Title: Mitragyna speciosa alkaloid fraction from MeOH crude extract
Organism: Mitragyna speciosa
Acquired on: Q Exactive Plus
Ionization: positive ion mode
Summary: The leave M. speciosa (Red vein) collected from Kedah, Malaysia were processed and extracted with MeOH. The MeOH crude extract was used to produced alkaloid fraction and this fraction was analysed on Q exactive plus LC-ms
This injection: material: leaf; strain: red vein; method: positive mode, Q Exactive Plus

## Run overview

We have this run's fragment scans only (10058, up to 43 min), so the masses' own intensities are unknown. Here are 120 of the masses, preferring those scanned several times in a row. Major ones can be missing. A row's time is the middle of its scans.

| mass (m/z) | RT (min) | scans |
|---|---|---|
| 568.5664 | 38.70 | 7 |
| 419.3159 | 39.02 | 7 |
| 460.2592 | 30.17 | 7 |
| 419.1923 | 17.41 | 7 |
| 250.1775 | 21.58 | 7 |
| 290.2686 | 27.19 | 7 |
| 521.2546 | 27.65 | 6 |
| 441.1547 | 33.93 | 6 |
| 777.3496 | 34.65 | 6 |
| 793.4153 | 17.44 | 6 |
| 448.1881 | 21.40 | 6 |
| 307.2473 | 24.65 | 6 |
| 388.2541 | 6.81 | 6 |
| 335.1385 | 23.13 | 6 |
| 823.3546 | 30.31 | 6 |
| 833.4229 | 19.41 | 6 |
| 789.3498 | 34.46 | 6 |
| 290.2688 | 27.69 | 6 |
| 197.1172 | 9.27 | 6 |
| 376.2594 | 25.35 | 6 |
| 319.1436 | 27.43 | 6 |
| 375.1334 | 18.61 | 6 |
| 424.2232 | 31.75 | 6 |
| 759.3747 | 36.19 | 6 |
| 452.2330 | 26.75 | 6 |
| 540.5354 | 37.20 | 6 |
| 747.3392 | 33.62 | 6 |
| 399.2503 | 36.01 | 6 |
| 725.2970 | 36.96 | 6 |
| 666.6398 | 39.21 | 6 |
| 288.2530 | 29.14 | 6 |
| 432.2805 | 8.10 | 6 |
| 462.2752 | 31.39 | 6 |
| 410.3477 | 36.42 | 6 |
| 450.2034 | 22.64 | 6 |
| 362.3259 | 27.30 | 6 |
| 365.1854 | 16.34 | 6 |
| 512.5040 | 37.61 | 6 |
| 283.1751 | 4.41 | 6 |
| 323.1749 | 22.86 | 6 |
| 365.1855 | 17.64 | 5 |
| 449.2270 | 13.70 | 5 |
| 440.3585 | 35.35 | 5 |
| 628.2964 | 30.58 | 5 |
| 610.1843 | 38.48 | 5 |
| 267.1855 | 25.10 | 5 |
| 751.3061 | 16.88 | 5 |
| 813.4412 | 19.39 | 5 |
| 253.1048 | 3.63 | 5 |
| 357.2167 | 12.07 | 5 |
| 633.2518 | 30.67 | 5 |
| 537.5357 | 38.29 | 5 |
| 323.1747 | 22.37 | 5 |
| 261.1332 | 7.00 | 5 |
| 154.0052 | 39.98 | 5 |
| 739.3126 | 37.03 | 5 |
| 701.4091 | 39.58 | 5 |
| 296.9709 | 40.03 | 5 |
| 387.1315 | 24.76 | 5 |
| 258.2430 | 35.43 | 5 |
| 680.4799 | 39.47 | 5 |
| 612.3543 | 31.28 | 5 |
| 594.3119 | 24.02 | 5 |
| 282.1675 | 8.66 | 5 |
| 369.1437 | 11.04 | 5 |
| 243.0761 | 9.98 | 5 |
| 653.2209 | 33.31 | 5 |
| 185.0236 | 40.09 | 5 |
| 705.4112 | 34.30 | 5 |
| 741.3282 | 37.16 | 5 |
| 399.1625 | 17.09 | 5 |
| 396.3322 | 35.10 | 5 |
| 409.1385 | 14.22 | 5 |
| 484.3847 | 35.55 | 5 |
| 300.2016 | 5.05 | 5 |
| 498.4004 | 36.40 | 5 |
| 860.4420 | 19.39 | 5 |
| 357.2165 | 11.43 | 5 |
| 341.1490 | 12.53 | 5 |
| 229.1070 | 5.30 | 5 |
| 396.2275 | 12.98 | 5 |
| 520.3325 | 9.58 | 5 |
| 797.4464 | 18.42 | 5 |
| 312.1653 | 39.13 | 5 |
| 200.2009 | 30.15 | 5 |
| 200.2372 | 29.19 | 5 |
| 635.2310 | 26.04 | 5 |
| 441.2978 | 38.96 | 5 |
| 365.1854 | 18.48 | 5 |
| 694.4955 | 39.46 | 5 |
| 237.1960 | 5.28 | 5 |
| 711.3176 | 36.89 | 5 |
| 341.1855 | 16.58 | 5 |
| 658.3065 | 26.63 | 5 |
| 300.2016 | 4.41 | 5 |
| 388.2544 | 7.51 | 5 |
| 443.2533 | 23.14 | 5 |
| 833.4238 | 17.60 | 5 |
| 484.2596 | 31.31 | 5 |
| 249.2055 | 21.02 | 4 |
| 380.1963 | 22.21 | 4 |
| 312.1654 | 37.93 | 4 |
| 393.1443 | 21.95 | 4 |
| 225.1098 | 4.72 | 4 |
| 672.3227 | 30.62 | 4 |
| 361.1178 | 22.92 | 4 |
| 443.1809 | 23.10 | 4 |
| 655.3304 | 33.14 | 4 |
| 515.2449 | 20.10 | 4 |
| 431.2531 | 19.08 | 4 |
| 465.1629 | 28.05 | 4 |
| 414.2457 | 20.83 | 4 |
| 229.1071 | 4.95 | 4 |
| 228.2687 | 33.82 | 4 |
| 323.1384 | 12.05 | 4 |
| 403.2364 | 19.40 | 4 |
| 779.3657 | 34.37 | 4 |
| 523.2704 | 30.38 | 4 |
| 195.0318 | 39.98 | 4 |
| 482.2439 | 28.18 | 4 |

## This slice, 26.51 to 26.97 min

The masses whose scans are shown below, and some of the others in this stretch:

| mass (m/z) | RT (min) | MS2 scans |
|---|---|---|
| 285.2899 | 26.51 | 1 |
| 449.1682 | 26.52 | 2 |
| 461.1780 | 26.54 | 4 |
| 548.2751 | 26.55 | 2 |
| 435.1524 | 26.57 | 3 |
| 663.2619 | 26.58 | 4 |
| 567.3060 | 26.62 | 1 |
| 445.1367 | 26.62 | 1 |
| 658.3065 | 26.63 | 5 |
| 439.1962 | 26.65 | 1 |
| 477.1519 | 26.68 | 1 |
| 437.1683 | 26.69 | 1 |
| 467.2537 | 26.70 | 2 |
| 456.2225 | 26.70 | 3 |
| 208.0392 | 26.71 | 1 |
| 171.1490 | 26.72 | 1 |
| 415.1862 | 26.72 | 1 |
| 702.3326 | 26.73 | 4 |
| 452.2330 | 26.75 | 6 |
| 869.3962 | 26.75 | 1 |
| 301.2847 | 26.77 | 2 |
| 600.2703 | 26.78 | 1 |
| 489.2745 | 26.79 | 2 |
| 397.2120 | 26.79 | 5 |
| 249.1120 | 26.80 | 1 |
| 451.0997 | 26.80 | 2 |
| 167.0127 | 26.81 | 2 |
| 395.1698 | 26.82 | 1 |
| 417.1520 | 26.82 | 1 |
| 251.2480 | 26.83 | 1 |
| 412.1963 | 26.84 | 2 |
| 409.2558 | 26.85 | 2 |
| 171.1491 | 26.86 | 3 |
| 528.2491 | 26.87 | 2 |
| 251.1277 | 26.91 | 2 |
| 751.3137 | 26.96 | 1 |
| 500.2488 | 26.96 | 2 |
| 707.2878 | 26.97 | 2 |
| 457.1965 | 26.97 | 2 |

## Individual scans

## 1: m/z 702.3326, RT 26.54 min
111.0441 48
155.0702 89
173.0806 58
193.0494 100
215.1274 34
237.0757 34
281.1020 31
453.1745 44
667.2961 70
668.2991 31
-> Neutral losses: H2O + NH3 to 667.2961. Tentative formulas, best first: C33H52NO15+ 0.55. The first would be C33H48O15 as [M+NH4]+. If C33H52NO15+: fragment formulas: 667.2961 C33H47O14+, 453.1745 C22H29O10+, 281.1020 C14H17O6+, 237.0757 C12H13O5+, 215.1274 C11H19O4+, 193.0494 C10H9O4+, 173.0806 C8H13O4+, 155.0702 C8H11O3+, 111.0441 C6H7O2+.

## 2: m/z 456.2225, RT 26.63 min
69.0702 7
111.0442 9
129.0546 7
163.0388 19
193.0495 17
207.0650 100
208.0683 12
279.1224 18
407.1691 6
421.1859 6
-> Ion formula probably C22H34NO9+. Confidence 0.57.
Annotated peaks:
421.1859: C22H29O8+ loss of H2O + NH3
407.1691: C21H27O8+
279.1224: C15H19O5+ loss of C7H15NO4
207.0650: C11H11O4+
193.0495: C10H9O4+
163.0388: C9H7O3+
129.0546: C6H9O3+
111.0442: C6H7O2+
69.0702: C5H9+

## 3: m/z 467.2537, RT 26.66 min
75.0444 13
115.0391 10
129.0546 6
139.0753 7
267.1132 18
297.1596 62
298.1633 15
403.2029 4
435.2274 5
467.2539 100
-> Low-mass fragments fit 115.0391 C5H7O3+, 75.0444 C3H7O2+. Tentative formulas, best first: C27H35N2O5+ 0.47.

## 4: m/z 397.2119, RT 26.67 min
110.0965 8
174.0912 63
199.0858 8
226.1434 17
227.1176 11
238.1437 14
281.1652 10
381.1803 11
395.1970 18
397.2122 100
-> Ion C23H29N2O4+, likely [M+H]+ of C23H28N2O4; structure open. Confidence 0.95.
Structure candidates for C23H28N2O4 [M+H]+, most likely first:
Paynantheine, C=CC1CN2CCc3c([nH]c4cccc(OC)c34)C2CC1C(=COC)C(=O)OC (0.46)
none of these (0.54)
Annotated peaks:
397.2122: C23H29N2O4+ (precursor)
381.1803: C22H25N2O4+ loss of CH4
281.1652: C18H21N2O+ loss of C5H8O3
238.1437: C13H20NO3+ loss of C10H9NO
227.1176: C14H15N2O+ loss of C9H14O3
226.1434: C12H20NO3+ loss of C11H9NO
199.0858: C12H11N2O+ loss of C11H18O3
174.0912: C11H12NO+
110.0965: C7H12N+

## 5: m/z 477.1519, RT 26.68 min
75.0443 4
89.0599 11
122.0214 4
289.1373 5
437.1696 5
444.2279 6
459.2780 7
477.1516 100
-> Ion formula C22H30KO9+; adduct and structure open. This ion alone may not settle the call.

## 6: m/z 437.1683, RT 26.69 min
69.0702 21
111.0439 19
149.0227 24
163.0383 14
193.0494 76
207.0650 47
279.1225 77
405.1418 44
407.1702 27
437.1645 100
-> Neutral losses: CH4O to 405.1418. Low-mass fragments fit 69.0702 C5H9+.

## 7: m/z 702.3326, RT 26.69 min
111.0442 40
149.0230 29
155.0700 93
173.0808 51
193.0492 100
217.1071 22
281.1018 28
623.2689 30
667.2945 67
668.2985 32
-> Neutral losses: H2O + NH3 to 667.2945. Tentative formulas, best first: C33H52NO15+ 0.54. The first would be C33H48O15 as [M+NH4]+. If C33H52NO15+: assigned product ions: 667.2945 C33H47O14+, 623.2689 C31H43O13+, 281.1018 C14H17O6+, 217.1071 C10H17O5+, 193.0492 C10H9O4+, 173.0808 C8H13O4+, 155.0700 C8H11O3+, 149.0230 C8H5O3+, 111.0442 C6H7O2+.

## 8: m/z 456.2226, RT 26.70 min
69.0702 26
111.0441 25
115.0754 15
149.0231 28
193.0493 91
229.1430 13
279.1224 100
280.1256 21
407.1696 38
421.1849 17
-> Ion C22H34NO9+, likely [M+NH4]+ of C22H30O9; structure open. Confidence 0.90.
Annotated peaks:
421.1849: C22H29O8+ loss of H2O + NH3
407.1696: C21H27O8+
279.1224: C15H19O5+ loss of C7H15NO4
229.1430: C12H21O4+
193.0493: C10H9O4+
149.0231: C8H5O3+
115.0754: C6H11O2+
111.0441: C6H7O2+
69.0702: C5H9+

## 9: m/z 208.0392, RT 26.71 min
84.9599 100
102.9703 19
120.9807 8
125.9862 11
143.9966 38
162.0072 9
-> Likely calcium adduct ion: CaC7H10N3O2+. Confidence 0.80.

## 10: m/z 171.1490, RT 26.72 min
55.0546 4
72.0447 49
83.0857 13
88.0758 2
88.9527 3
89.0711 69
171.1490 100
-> Ion C9H19N2O+, likely [M+H]+ of C9H18N2O; structure open. Confidence 0.90.
Structure candidates for C9H18N2O [M+H]+, most likely first:
3-Cyclohexyl-1,1-dimethylurea, CN(C)C(=O)NC1CCCCC1 (0.14)
none of these (0.86)
Annotated peaks:
171.1490: C9H19N2O+ (precursor)
89.0711: C3H9N2O+ loss of C6H10
83.0857: C6H11+ loss of C3H8N2O
72.0447: C3H6NO+ loss of C6H13N
55.0546: C4H7+ loss of C5H12N2O

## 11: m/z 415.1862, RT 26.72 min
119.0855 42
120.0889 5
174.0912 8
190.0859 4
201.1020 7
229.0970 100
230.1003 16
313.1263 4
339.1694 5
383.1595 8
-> Ion formula probably C22H27N2O6+. Confidence 0.57.
Structure candidates for C22H26N2O6 [M+H]+, most likely first:
COC(=O)C1=COC(C)C2C[N+]3([O-])CCC4(C(=O)Nc5cc(OC)ccc54)C3CC12 (0.19)
none of these (0.81)
Annotated peaks:
383.1595: C21H23N2O5+ loss of CH4O
339.1694: C20H23N2O3+ loss of C2H4O3
229.0970: C13H13N2O2+ loss of C9H14O4
201.1020: C12H13N2O+
190.0859: C11H12NO2+
174.0912: C11H12NO+
119.0855: C9H11+

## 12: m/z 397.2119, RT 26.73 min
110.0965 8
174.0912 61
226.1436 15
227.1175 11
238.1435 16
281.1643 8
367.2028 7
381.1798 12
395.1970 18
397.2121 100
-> Ion C23H29N2O4+, likely [M+H]+ of C23H28N2O4; structure open. Confidence 0.95.
Structure candidates for C23H28N2O4 [M+H]+, most likely first:
Paynantheine, C=CC1CN2CCc3c([nH]c4cccc(OC)c34)C2CC1C(=COC)C(=O)OC (0.46)
none of these (0.54)
Annotated peaks:
397.2121: C23H29N2O4+ (precursor)
381.1798: C22H25N2O4+ loss of CH4
367.2028: C22H27N2O3+ loss of CH2O
281.1643: C18H21N2O+ loss of C5H8O3
238.1435: C13H20NO3+ loss of C10H9NO
227.1175: C14H15N2O+ loss of C9H14O3
226.1436: C12H20NO3+ loss of C11H9NO
174.0912: C11H12NO+
110.0965: C7H12N+

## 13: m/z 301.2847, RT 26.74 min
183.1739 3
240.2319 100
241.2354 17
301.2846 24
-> Likely lauramidopropyl dimethylamine oxide, CCCCCCCCCCCC(=O)NCCC[N+](C)(C)[O-] or a close isomer (C17H36N2O2, [M+H]+). Confidence 0.76. Likely class: Fatty Acyls.
Annotated peaks:
301.2846: C17H37N2O2+ (precursor)
240.2319: C15H30NO+ loss of C2H7NO

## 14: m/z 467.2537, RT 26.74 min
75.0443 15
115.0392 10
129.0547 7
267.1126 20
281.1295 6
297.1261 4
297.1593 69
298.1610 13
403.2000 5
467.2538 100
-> Low-mass fragments fit 115.0392 C5H7O3+, 75.0443 C3H7O2+.

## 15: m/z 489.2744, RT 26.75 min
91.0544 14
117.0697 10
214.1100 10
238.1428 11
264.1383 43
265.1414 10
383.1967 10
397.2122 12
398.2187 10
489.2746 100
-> Ion C30H37N2O4+, likely [M+H]+ of C30H36N2O4; structure open. Confidence 0.91.
Structure candidates for C30H36N2O4 [M+H]+, most likely first:
CCC1CN2CCc3c(n(Cc4ccccc4)c4cccc(OC)c34)C2CC1C(=COC)C(=O)OC (0.15)
none of these (0.85)
Annotated peaks:
489.2746: C30H37N2O4+ (precursor)
398.2187: C23H30N2O4+•
397.2122: C23H29N2O4+ loss of C7H8
383.1967: C22H27N2O4+ loss of C8H10
264.1383: C18H18NO+
238.1428: C13H20NO3+
214.1100: C13H14N2O+•
117.0697: C9H9+
91.0544: C7H7+

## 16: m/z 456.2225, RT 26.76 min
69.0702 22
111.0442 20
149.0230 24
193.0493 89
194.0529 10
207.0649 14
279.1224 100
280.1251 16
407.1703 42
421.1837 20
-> Ion C22H34NO9+, likely [M+NH4]+ of C22H30O9; structure open. Confidence 0.90.
Annotated peaks:
421.1837: C22H29O8+ loss of H2O + NH3
407.1703: C21H27O8+
279.1224: C15H19O5+ loss of C7H15NO4
207.0649: C11H11O4+
193.0493: C10H9O4+
149.0230: C8H5O3+
111.0442: C6H7O2+
69.0702: C5H9+

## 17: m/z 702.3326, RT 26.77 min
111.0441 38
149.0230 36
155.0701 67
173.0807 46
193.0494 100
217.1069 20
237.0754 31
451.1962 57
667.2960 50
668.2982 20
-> Neutral losses: H2O + NH3 to 667.2960. Tentative formulas, best first: C33H52NO15+ 0.74. The first would be C33H48O15 as [M+NH4]+. If C33H52NO15+: fragment formulas: 667.2960 C33H47O14+, 451.1962 C23H31O9+, 237.0754 C12H13O5+, 217.1069 C10H17O5+, 193.0494 C10H9O4+, 173.0807 C8H13O4+, 155.0701 C8H11O3+, 149.0230 C8H5O3+, 111.0441 C6H7O2+.

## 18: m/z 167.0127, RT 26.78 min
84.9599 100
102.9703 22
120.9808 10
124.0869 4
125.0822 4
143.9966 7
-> Reads as inorganic or metal-containing ion. Confidence 0.80.

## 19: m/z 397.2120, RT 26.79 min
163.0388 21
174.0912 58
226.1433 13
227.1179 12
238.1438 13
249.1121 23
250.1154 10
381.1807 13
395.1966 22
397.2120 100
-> Ion C23H29N2O4+, likely [M+H]+ of C23H28N2O4; structure open. Confidence 0.92.
Structure candidates for C23H28N2O4 [M+H]+, most likely first:
Paynantheine, C=CC1CN2CCc3c([nH]c4cccc(OC)c34)C2CC1C(=COC)C(=O)OC (0.45)
none of these (0.55)
Annotated peaks:
397.2120: C23H29N2O4+ (precursor)
381.1807: C22H25N2O4+ loss of CH4
249.1121: C14H17O4+ loss of C9H12N2
238.1438: C13H20NO3+ loss of C10H9NO
227.1179: C14H15N2O+ loss of C9H14O3
226.1433: C12H20NO3+ loss of C11H9NO
174.0912: C11H12NO+
163.0388: C9H7O3+

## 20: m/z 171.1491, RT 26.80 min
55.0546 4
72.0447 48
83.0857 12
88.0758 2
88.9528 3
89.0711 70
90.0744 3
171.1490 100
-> Ion C9H19N2O+, likely [M+H]+ of C9H18N2O; structure open. Confidence 0.90.
Structure candidates for C9H18N2O [M+H]+, most likely first:
3-Cyclohexyl-1,1-dimethylurea, CN(C)C(=O)NC1CCCCC1 (0.14)
none of these (0.86)
Annotated peaks:
171.1490: C9H19N2O+ (precursor)
89.0711: C3H9N2O+ loss of C6H10
83.0857: C6H11+ loss of C3H8N2O
72.0447: C3H6NO+ loss of C6H13N
55.0546: C4H7+ loss of C5H12N2O

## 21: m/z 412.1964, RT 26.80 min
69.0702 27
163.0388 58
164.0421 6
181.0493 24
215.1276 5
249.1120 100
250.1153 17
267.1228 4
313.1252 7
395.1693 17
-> Ion C20H30NO8+, likely [M+NH4]+ of C20H26O8; structure open. Confidence 0.90.
Annotated peaks:
395.1693: C20H27O8+ loss of NH3
267.1228: C14H19O5+ loss of C6H11NO3
249.1120: C14H17O4+ loss of C6H13NO4
215.1276: C11H19O4+ loss of C9H11NO4
181.0493: C9H9O4+
163.0388: C9H7O3+
69.0702: C5H9+

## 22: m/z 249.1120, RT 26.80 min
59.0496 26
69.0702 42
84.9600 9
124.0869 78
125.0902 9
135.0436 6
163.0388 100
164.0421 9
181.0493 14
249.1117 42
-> Ion formula C14H17O4+; adduct and structure open. Possibly formed in the source. Confidence 0.94.
Annotated peaks:
249.1117: C14H17O4+ (precursor)
181.0493: C9H9O4+ loss of C5H8
163.0388: C9H7O3+ loss of C5H10O
135.0436: C8H7O2+ loss of C6H10O2
69.0702: C5H9+ loss of C9H8O4
59.0496: C3H7O+ loss of C11H10O3

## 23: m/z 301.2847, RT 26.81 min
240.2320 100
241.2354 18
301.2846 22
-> Likely lauramidopropyl dimethylamine oxide, CCCCCCCCCCCC(=O)NCCC[N+](C)(C)[O-] or a close isomer (C17H36N2O2, [M+H]+). Confidence 0.76. Likely class: Fatty Acyls.
Annotated peaks:
301.2846: C17H37N2O2+ (precursor)
240.2320: C15H30NO+ loss of C2H7NO

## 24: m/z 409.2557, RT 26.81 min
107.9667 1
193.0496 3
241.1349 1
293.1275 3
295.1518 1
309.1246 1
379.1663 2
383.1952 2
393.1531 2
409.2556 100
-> Unknown.

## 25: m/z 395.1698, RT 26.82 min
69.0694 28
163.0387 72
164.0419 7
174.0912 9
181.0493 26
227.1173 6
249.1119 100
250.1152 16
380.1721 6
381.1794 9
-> Comes out with scan 21, and together they fit one molecule, C20H26O8, as [M+NH4]+ there and [M+H]+ here. That would make the ion C20H27O8+.
Annotated peaks:
249.1119: C14H17O4+ loss of C6H10O4
181.0493: C9H9O4+
163.0387: C9H7O3+
69.0694: C5H9+

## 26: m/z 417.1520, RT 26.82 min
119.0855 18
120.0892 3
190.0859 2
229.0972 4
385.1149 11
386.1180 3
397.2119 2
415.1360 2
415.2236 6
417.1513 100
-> Elutes with scan 21, and together they fit one molecule, C20H26O8, as [M+NH4]+ there and [M+Na]+ here. So this ion is probably C20H26NaO8+.

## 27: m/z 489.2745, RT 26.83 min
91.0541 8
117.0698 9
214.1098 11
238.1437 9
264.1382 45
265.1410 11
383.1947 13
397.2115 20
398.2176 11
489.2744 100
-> Ion C30H37N2O4+, likely [M+H]+ of C30H36N2O4; structure open. Confidence 0.92.
Structure candidates for C30H36N2O4 [M+H]+, most likely first:
CCC1CN2CCc3c(n(Cc4ccccc4)c4cccc(OC)c34)C2CC1C(=COC)C(=O)OC (0.15)
none of these (0.85)
Annotated peaks:
489.2744: C30H37N2O4+ (precursor)
397.2115: C23H29N2O4+ loss of C7H8
383.1947: C22H27N2O4+ loss of C8H10
264.1382: C18H18NO+
238.1437: C13H20NO3+
214.1098: C13H14N2O+•
117.0698: C9H9+
91.0541: C7H7+

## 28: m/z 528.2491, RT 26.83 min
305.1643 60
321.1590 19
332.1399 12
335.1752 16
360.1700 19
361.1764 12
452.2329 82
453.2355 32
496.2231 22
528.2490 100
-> Ion C31H34N3O5+, likely [M+H]+ of C31H33N3O5; structure open. Confidence 0.71.
Annotated peaks:
528.2490: C31H34N3O5+ (precursor)
496.2231: C30H30N3O4+ loss of CH4O
452.2329: C29H30N3O2+ loss of C2H4O3
361.1764: C19H25N2O5+ loss of C12H9N
360.1700: C22H22N3O2+ loss of C9H12O3
335.1752: C21H23N2O2+ loss of C10H11NO3
332.1399: C20H18N3O2+ loss of C11H16O3
321.1590: C20H21N2O2+
305.1643: C20H21N2O+

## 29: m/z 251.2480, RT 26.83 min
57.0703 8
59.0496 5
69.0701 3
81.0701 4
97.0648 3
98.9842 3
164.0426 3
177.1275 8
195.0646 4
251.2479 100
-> Ion formula probably C16H31N2+.

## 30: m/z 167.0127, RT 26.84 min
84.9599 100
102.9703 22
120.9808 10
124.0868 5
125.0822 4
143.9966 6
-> Reads as inorganic or metal-containing ion. Confidence 0.80.

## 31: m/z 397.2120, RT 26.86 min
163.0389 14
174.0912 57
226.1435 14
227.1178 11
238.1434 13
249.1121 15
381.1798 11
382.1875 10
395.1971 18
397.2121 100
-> Ion C23H29N2O4+, likely [M+H]+ of C23H28N2O4; structure open. Confidence 0.92.
Structure candidates for C23H28N2O4 [M+H]+, most likely first:
Paynantheine, C=CC1CN2CCc3c([nH]c4cccc(OC)c34)C2CC1C(=COC)C(=O)OC (0.45)
none of these (0.55)
Annotated peaks:
397.2121: C23H29N2O4+ (precursor)
382.1875: C22H26N2O4+•
381.1798: C22H25N2O4+ loss of CH4
249.1121: C14H17O4+ loss of C9H12N2
238.1434: C13H20NO3+ loss of C10H9NO
227.1178: C14H15N2O+ loss of C9H14O3
226.1435: C12H20NO3+ loss of C11H9NO
174.0912: C11H12NO+
163.0389: C9H7O3+

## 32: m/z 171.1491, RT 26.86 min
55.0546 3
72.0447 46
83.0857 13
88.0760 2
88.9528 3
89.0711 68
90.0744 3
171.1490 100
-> Ion C9H19N2O+, likely [M+H]+ of C9H18N2O; structure open. Confidence 0.90.
Structure candidates for C9H18N2O [M+H]+, most likely first:
3-Cyclohexyl-1,1-dimethylurea, CN(C)C(=O)NC1CCCCC1 (0.14)
none of these (0.86)
Annotated peaks:
171.1490: C9H19N2O+ (precursor)
89.0711: C3H9N2O+ loss of C6H10
83.0857: C6H11+ loss of C3H8N2O
72.0447: C3H6NO+ loss of C6H13N
55.0546: C4H7+ loss of C5H12N2O

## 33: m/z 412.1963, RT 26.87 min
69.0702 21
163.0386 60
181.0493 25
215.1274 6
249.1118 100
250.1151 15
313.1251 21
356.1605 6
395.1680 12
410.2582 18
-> Ion C20H30NO8+, likely [M+NH4]+ of C20H26O8; structure open. Confidence 0.90.
Annotated peaks:
395.1680: C20H27O8+ loss of NH3
249.1118: C14H17O4+ loss of C6H13NO4
215.1274: C11H19O4+ loss of C9H11NO4
181.0493: C9H9O4+
163.0386: C9H7O3+
69.0702: C5H9+

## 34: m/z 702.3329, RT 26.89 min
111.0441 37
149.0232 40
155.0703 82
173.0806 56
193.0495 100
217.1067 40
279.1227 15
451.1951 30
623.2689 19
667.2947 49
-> Neutral losses: H2O + NH3 to 667.2947. Tentative formulas, best first: C33H52NO15+ 0.56. The first would be C33H48O15 as [M+NH4]+. If C33H52NO15+: fragment formulas: 667.2947 C33H47O14+, 623.2689 C31H43O13+, 451.1951 C23H31O9+, 279.1227 C15H19O5+, 217.1067 C10H17O5+, 193.0495 C10H9O4+, 173.0806 C8H13O4+, 155.0703 C8H11O3+, 149.0232 C8H5O3+, 111.0441 C6H7O2+.

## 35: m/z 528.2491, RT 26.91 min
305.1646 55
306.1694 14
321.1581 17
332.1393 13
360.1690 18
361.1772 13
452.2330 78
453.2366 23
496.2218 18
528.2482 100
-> Ion C31H34N3O5+, likely [M+H]+ of C31H33N3O5; structure open. Confidence 0.71.
Annotated peaks:
528.2482: C31H34N3O5+ (precursor)
496.2218: C30H30N3O4+ loss of CH4O
452.2330: C29H30N3O2+ loss of C2H4O3
361.1772: C19H25N2O5+ loss of C12H9N
360.1690: C22H22N3O2+ loss of C9H12O3
332.1393: C20H18N3O2+ loss of C11H16O3
321.1581: C20H21N2O2+
305.1646: C20H21N2O+

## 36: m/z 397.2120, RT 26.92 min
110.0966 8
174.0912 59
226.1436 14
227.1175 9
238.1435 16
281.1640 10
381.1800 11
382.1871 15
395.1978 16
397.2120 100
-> Ion C23H29N2O4+, likely [M+H]+ of C23H28N2O4; structure open. Confidence 0.94.
Structure candidates for C23H28N2O4 [M+H]+, most likely first:
Paynantheine, C=CC1CN2CCc3c([nH]c4cccc(OC)c34)C2CC1C(=COC)C(=O)OC (0.46)
none of these (0.54)
Annotated peaks:
397.2120: C23H29N2O4+ (precursor)
382.1871: C22H26N2O4+•
381.1800: C22H25N2O4+ loss of CH4
281.1640: C18H21N2O+ loss of C5H8O3
238.1435: C13H20NO3+ loss of C10H9NO
227.1175: C14H15N2O+ loss of C9H14O3
226.1436: C12H20NO3+ loss of C11H9NO
174.0912: C11H12NO+
110.0966: C7H12N+

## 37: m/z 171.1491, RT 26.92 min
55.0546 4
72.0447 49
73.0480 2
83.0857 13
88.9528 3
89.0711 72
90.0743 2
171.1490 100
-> Ion C9H19N2O+, likely [M+H]+ of C9H18N2O; structure open. Confidence 0.90.
Structure candidates for C9H18N2O [M+H]+, most likely first:
3-Cyclohexyl-1,1-dimethylurea, CN(C)C(=O)NC1CCCCC1 (0.14)
none of these (0.86)
Annotated peaks:
171.1490: C9H19N2O+ (precursor)
89.0711: C3H9N2O+ loss of C6H10
83.0857: C6H11+ loss of C3H8N2O
72.0447: C3H6NO+ loss of C6H13N
55.0546: C4H7+ loss of C5H12N2O

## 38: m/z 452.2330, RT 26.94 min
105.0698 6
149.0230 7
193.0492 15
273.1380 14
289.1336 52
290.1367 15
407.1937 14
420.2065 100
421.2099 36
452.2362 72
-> Neutral losses: CH4O to 420.2065. Low-mass fragments fit 105.0698 C8H9+.

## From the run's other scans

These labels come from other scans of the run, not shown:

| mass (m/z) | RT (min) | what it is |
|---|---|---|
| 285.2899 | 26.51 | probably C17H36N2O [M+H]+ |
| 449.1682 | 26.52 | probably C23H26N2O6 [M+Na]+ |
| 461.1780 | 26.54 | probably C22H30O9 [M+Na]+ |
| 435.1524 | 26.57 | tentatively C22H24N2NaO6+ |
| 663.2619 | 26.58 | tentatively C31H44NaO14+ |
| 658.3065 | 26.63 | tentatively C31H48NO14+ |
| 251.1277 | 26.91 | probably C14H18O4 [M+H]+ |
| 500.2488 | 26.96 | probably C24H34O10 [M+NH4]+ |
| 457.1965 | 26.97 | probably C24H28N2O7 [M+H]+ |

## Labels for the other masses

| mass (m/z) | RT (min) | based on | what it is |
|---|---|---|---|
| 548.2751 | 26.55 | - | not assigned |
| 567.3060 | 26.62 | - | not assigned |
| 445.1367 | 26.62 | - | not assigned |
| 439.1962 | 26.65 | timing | probably [M+H]+ of the molecule that gives 456.2225 (C22H30O9) |
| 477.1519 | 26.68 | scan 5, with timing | probably [M+K]+ of the molecule that gives 456.2225 (C22H30O9) |
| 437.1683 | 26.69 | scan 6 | not assigned |
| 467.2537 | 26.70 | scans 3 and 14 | not assigned |
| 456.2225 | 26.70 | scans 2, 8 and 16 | probably C22H30O9 [M+NH4]+ |
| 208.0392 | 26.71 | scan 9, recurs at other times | probably a calcium adduct ion (perhaps background, or a peak's tail) |
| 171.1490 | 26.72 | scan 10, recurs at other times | probably C9H18N2O [M+H]+ (perhaps background, or a peak's tail) |
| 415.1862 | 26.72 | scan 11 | tentatively C22H27N2O6+ |
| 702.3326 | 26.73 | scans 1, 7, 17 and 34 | not assigned |
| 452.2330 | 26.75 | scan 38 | not assigned |
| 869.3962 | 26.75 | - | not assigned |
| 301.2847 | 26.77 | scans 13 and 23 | likely lauramidopropyl dimethylamine oxide or an isomer, C17H36N2O2 [M+H]+, usually a lab contaminant |
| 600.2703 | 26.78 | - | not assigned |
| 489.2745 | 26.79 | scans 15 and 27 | probably C30H36N2O4 [M+H]+ |
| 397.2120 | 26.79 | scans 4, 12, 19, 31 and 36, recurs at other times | probably C23H28N2O4 [M+H]+ (perhaps background, or a peak's tail) |
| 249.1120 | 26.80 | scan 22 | probably C14H17O4+ |
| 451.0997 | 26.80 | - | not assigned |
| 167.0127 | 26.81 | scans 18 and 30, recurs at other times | probably an inorganic or metal-containing ion (perhaps background, or a peak's tail) |
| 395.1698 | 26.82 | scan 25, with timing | probably [M+H]+ of the molecule that gives 412.1963 (C20H26O8) |
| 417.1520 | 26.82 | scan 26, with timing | probably [M+Na]+ of the molecule that gives 412.1963 (C20H26O8) |
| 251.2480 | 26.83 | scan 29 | tentatively C16H31N2+ |
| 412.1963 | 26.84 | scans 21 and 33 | probably C20H26O8 [M+NH4]+ |
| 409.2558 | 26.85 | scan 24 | not assigned |
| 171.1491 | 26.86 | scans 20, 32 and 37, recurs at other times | probably C9H18N2O [M+H]+ (perhaps background, or a peak's tail) |
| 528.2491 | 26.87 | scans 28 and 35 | probably C31H33N3O5 [M+H]+ |
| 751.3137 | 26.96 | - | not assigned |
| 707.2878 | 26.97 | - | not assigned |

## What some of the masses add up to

- At 26.70 min, 3 masses probably come from one molecule, C22H30O9: 456.2225 [M+NH4]+, 439.1962 [M+H]+ and 477.1519 [M+K]+.
- At 26.84 min, 3 masses probably come from one molecule, C20H26O8: 412.1963 [M+NH4]+, 395.1698 [M+H]+ and 417.1520 [M+Na]+.